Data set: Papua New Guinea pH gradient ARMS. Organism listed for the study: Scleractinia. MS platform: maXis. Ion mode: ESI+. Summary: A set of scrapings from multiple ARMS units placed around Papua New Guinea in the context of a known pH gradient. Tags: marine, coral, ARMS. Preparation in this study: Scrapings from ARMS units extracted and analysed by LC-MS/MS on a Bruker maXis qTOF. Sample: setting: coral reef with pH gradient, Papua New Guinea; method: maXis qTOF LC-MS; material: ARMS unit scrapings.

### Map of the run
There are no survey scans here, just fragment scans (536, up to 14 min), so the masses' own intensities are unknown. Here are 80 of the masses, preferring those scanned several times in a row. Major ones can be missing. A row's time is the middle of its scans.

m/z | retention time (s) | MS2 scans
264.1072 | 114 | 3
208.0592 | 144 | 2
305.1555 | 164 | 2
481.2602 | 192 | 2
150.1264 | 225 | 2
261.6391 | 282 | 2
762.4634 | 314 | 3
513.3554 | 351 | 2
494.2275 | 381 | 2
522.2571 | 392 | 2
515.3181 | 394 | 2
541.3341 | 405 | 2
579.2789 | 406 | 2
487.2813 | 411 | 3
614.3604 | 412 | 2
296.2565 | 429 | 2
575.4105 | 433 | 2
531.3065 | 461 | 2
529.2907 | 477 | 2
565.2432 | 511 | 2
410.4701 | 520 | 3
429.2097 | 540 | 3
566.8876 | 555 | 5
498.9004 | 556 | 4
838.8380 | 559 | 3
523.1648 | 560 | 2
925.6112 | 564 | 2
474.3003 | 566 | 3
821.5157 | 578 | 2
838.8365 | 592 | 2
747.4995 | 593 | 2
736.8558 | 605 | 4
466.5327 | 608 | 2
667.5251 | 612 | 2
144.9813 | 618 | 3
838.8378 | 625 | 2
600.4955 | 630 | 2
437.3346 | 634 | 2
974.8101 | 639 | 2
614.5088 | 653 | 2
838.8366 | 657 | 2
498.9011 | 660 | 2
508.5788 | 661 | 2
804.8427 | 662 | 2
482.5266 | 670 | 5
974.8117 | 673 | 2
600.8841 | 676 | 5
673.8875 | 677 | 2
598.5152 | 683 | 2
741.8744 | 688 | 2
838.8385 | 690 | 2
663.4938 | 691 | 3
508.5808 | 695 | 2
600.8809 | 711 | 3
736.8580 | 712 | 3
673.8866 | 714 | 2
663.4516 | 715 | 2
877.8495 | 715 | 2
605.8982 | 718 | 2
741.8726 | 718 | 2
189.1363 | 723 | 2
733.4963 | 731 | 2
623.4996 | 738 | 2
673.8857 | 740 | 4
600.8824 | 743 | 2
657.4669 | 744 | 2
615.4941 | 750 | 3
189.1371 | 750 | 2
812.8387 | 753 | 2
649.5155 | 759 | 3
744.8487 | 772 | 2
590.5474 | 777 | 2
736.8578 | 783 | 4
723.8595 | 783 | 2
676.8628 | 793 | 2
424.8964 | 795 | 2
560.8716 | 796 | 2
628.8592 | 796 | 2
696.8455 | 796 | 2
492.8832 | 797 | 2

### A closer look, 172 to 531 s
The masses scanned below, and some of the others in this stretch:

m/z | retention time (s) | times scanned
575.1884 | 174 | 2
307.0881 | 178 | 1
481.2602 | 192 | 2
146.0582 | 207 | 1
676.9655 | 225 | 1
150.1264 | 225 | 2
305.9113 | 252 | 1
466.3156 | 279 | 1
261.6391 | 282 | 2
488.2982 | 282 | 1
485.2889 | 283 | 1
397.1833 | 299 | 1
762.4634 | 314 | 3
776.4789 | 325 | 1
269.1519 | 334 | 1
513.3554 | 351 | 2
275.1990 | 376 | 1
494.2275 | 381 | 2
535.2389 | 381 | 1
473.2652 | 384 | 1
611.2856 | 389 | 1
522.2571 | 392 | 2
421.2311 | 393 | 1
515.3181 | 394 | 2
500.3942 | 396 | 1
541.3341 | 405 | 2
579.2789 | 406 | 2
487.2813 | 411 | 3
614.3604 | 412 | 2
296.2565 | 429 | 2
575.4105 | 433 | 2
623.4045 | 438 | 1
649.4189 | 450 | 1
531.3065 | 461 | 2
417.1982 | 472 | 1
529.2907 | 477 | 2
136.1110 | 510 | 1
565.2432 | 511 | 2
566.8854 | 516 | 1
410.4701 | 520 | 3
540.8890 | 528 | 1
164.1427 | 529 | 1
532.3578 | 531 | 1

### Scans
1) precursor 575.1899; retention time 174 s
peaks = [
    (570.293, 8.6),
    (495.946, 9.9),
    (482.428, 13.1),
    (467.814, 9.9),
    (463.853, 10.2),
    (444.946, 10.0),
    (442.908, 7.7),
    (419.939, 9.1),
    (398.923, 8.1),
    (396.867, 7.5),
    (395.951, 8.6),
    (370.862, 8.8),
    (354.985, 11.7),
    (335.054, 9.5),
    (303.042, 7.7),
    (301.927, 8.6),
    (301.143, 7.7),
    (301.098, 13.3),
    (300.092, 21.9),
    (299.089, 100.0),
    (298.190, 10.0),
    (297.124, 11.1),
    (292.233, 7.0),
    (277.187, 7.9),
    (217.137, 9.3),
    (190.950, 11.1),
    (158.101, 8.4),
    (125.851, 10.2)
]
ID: Best ion formula, uncertain: C30H32NaO10+. Confidence 0.56.

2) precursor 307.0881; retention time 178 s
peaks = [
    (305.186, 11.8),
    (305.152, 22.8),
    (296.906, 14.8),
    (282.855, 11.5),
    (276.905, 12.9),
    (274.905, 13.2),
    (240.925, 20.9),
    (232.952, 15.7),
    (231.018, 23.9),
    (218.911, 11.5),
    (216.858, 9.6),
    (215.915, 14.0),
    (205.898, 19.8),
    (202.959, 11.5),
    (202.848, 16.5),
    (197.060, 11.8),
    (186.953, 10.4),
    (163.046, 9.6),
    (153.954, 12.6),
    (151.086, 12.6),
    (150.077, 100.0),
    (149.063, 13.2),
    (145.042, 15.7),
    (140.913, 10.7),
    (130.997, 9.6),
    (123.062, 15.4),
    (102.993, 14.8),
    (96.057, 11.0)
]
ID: Best ion formula, uncertain: C12H16N2NaO6+. Another ion of the same compound would help confirm this. Much of the strong signal is not assigned to this ion.

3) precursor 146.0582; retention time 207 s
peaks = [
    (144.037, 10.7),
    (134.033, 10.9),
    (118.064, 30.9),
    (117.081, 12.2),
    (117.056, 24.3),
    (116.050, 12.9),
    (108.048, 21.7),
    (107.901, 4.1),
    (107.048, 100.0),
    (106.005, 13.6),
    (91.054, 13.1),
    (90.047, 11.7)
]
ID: Best ion formula, uncertain: C9H8NO+. Confidence 0.70.
Annotated peaks:
  91.054 = C7H7+ (loss of C2HNO)
  107.048 = C7H7O+ (loss of C2HN)
  116.050 = C8H6N+ (loss of CH2O)
  118.064 = C8H8N+ (loss of CO)

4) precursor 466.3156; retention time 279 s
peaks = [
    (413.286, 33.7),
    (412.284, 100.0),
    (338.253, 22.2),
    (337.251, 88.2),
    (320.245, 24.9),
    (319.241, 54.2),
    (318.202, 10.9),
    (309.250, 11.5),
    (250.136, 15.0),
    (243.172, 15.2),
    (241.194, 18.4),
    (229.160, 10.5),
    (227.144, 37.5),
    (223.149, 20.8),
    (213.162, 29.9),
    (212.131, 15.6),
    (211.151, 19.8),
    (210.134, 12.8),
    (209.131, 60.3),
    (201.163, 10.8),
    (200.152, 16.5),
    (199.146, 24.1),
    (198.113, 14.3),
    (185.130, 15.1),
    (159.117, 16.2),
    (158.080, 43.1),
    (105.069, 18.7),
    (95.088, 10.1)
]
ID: [M+H]+ of C26H43NO6, probably glycocholic acid, CC(CCC(=O)NCC(=O)O)C1CCC2C3C(O)CC4CC(O)CCC4(C)C3CC(O)C12C. Confidence 0.85.
Annotated peaks:
  105.069 = C8H9+
  158.080 = C7H12NO3+ (*C(C)CCC(=O)NCC(=O)O)
  159.117 = C12H15+
  185.130 = C14H17+
  198.113 = C10H16NO3+
  199.146 = C15H19+
  201.163 = C15H21+
  209.131 = C16H17+
  213.162 = C16H21+
  223.149 = C17H19+
  227.144 = C16H19O+
  229.160 = C16H21O+
  241.194 = C18H25+
  243.172 = C17H23O+
  319.241 = C24H31+
  337.251 = C24H33O+
  412.284 = C26H38NO3+ (loss of 3 H2O)
Possible structures for C26H43NO6 [M+H]+ (probability):
  glycocholic acid, CC(CCC(=O)NCC(=O)O)C1CCC2C3C(O)CC4CC(O)CCC4(C)C3CC(O)C12C (0.85)
  not listed (0.15)

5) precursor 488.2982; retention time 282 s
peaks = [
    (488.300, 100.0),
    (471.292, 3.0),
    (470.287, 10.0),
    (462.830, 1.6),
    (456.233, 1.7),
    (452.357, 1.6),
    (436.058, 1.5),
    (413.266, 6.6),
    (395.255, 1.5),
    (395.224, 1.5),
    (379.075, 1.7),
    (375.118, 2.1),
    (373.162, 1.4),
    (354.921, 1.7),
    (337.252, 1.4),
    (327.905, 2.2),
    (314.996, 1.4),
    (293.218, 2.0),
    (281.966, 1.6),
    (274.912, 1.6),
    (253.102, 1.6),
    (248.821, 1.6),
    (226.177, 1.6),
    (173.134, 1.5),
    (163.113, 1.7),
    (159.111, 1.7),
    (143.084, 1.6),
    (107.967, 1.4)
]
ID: Comes out with scan 4, and the two masses fit one molecule, C26H43NO6, as [M+H]+ there and [M+Na]+ here. [M+Na]+ of C26H43NO6; a weak lead is glycocholic acid, CC(CCC(=O)NCC(=O)O)C1CCC2C3C(O)CC4CC(O)CCC4(C)C3CC(O)C12C or something close to it.

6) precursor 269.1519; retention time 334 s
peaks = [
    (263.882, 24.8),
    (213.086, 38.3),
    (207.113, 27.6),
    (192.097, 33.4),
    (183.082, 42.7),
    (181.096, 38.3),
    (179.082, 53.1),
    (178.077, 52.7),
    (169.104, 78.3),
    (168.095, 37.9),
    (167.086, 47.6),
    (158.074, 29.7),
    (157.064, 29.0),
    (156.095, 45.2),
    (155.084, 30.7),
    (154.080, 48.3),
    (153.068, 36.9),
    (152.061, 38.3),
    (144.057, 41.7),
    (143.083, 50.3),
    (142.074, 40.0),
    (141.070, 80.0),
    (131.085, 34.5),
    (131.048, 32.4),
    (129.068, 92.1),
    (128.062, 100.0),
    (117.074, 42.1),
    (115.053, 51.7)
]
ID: Best ion formula, uncertain: C18H21O2+. This scan alone may not settle the call. Confidence 0.78.
Annotated peaks:
  115.053 = C9H7+
  129.068 = C10H9+
  131.048 = C9H7O+
  131.085 = C10H11+
  141.070 = C11H9+
  153.068 = C12H9+
  155.084 = C12H11+
  157.064 = C11H9O+
  167.086 = C13H11+
  183.082 = C13H11O+ (loss of C5H10O)

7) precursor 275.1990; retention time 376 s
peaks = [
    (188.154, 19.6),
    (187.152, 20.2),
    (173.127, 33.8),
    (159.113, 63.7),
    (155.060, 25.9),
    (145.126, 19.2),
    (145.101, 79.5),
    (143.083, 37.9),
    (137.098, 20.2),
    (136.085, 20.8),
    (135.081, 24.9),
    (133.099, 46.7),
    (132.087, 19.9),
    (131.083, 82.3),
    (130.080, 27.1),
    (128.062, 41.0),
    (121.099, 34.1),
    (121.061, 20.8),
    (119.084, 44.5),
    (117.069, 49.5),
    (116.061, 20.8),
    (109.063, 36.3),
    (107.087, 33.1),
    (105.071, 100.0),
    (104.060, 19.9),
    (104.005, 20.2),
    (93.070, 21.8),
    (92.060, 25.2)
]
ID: Ion formula C18H27O2+; adduct and structure open. Much of the strong signal is not assigned to this ion.

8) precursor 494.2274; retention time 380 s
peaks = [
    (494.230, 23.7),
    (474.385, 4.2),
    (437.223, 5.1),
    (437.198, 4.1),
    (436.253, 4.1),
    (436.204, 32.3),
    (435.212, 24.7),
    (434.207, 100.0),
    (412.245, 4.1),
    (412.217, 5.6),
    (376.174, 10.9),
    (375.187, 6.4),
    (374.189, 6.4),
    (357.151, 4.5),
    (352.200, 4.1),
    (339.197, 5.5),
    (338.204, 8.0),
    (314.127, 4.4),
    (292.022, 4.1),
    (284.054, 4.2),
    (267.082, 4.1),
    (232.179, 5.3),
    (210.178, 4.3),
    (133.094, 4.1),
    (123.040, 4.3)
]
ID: Best ion formula, uncertain: C24H38ClNNaO6+. This scan alone may not settle the call. Confidence 0.74.
Annotated peaks:
  123.040 = C5H8NaO2+
  314.127 = C17H22ClNNaO+
  339.197 = C22H27O3+
  375.187 = C17H33ClNaO5+
  376.174 = C18H27NNaO6+
  412.217 = C20H36ClNNaO4+ (loss of C4H2O2)
  412.245 = C23H35NNaO4+ (loss of CH3ClO2)
  494.230 = C24H38ClNNaO6+ (precursor)

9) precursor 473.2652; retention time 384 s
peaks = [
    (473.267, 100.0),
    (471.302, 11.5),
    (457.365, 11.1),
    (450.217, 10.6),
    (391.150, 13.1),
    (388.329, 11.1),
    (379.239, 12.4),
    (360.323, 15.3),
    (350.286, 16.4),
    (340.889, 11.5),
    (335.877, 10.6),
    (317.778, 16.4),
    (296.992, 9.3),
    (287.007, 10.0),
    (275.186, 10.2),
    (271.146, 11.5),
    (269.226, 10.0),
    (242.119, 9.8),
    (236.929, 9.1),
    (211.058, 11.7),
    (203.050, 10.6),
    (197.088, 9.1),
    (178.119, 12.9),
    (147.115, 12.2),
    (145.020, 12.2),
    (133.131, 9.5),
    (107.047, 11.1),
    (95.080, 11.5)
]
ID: Ion formula C22H43NaO7P+; adduct and structure open. Another ion of the same compound would help confirm this.

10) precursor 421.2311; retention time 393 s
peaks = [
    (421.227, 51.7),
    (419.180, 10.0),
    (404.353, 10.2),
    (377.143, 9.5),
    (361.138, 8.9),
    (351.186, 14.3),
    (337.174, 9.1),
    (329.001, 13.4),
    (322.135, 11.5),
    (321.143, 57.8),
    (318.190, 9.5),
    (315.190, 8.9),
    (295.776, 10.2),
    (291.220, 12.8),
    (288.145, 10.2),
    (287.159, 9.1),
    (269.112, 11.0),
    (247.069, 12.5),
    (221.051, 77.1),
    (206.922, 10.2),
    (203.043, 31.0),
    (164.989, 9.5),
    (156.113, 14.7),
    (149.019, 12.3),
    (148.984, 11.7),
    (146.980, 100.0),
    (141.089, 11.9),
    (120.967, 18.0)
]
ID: [M+Na]+ of C18H39O7P; best candidate, uncertain: Tri(butoxyethyl)phosphate, CCCCOCCOP(=O)(OCCOCCCC)OCCOCCCC. Confidence 0.56. Class: Organic phosphoric acids and derivatives.
Annotated peaks:
  120.967 = C2H2O4P+
  146.980 = C2H5NaO4P+
  203.043 = C6H13NaO4P+
  247.069 = C8H17NaO5P+
  269.112 = C10H22O6P+
  321.143 = C12H27NaO6P+
  351.186 = C14H33NaO6P+ (loss of C4H6O)
  421.227 = C18H39NaO7P+ (precursor)
Possible structures for C18H39O7P [M+Na]+ (probability):
  Tri(butoxyethyl)phosphate, CCCCOCCOP(=O)(OCCOCCCC)OCCOCCCC (0.59)
  not listed (0.41)

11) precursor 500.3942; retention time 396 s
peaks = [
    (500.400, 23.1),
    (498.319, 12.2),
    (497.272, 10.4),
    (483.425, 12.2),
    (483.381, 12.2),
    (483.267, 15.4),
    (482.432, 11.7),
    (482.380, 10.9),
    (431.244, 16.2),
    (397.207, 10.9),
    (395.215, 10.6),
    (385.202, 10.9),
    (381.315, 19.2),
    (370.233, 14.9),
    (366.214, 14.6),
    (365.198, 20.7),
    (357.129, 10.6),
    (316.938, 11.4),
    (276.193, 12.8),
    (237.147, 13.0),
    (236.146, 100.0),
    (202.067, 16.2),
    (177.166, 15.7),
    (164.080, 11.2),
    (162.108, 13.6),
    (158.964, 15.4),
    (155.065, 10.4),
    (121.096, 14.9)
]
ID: Best ion formula, uncertain: C28H54NO6+. Much of the strong signal is not assigned to this ion.

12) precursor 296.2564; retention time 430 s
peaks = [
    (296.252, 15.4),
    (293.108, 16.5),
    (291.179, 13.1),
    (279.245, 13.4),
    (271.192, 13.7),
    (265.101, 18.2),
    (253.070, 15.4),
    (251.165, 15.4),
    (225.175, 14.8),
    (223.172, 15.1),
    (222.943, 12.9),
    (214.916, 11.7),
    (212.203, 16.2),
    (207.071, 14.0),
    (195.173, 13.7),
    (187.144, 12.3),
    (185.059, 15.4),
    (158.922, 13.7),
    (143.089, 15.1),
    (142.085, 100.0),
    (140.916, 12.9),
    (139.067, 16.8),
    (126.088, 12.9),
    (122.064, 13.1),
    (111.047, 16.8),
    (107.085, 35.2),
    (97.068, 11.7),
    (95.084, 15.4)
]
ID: Best ion formula, uncertain: C18H34NO2+. This scan alone may not settle the call. Much of the strong signal is not assigned to this ion.

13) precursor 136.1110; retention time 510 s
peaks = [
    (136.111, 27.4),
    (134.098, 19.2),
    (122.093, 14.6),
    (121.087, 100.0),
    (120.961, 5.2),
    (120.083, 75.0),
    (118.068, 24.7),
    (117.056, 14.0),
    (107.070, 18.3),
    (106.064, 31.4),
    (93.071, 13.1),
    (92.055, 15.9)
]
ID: Ion formula C9H14N+; adduct and structure open.

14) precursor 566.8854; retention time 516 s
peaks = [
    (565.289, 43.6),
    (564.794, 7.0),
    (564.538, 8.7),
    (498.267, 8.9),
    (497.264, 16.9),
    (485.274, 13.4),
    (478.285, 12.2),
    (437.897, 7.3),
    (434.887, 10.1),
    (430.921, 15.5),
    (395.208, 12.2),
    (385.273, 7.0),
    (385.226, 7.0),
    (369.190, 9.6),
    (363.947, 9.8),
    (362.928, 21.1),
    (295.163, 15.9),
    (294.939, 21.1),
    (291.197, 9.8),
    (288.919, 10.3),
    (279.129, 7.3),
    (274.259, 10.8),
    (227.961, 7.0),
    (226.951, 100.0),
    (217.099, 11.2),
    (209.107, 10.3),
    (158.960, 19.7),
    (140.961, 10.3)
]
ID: Reads as salt cluster ion. This scan alone may not settle the call. Confidence 0.83.

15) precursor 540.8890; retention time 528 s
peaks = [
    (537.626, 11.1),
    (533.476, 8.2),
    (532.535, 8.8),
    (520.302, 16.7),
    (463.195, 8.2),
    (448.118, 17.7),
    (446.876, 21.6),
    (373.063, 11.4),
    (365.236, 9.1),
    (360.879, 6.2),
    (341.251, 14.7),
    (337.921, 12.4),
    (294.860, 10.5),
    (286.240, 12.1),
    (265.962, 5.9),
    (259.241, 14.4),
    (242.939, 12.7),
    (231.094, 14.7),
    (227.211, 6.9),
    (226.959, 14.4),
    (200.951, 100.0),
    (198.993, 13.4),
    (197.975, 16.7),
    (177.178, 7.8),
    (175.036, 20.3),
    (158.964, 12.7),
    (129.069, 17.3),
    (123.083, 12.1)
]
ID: Reads as inorganic or metal-containing ion. This scan alone may not settle the call. Confidence 0.72.

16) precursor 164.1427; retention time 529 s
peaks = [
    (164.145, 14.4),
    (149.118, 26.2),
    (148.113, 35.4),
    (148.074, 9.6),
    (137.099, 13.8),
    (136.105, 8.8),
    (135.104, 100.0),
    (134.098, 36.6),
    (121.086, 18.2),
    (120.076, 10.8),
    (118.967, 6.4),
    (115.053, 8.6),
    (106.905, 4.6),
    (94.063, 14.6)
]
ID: C11H18N+; most likely C11H17N as [M+H]+. No structure assigned. This scan alone may not settle the call. Confidence 0.77.
Annotated peaks:
  134.098 = C9H12N+ (loss of C2H6)
  148.113 = C10H14N+ (loss of CH4)
  164.145 = C11H18N+ (precursor)

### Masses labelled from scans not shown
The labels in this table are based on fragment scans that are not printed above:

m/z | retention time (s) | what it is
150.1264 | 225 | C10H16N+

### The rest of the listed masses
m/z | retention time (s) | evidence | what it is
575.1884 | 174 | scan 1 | tentatively C30H32NaO10+
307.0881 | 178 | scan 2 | tentatively C12H16N2NaO6+ (the spectrum may be mixed)
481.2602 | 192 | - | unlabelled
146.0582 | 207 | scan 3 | tentatively C9H8NO+
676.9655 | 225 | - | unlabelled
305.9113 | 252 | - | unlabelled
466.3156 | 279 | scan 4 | likely glycocholic acid, C26H43NO6 [M+H]+
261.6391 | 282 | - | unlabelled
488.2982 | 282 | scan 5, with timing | probably [M+Na]+ of the molecule that gives 466.3156 (likely glycocholic acid)
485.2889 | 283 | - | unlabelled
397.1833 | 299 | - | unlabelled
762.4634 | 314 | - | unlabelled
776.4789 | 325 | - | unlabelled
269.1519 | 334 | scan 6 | tentatively C18H21O2+
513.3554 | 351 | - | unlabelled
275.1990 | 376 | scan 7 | probably C18H27O2+ (the spectrum may be mixed)
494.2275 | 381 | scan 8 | tentatively C24H38ClNNaO6+
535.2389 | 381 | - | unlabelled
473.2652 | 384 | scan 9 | probably C22H43NaO7P+
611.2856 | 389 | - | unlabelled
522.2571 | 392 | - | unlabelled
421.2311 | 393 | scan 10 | tentatively Tri(butoxyethyl)phosphate, C18H39O7P [M+Na]+, usually a lab contaminant
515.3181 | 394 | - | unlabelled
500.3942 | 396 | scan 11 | tentatively C28H54NO6+ (the spectrum may be mixed)
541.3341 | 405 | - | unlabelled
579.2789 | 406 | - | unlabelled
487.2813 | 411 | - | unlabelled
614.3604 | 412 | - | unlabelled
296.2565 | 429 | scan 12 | tentatively C18H34NO2+ (the spectrum may be mixed)
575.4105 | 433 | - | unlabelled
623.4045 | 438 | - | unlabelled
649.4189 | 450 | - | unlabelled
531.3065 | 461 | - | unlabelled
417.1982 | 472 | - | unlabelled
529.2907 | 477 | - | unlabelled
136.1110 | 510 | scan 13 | probably C9H14N+
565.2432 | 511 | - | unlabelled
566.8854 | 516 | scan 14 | probably a salt cluster ion
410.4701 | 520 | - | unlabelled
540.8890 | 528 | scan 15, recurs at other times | probably an inorganic or metal-containing ion (perhaps background, or a peak's tail)
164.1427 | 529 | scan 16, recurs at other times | probably C11H17N [M+H]+ (perhaps background, or a peak's tail)
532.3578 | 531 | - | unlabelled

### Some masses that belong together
- At 279 s, 2 masses probably come from one molecule, likely glycocholic acid (C26H43NO6): 466.3156 [M+H]+ and 488.2982 [M+Na]+.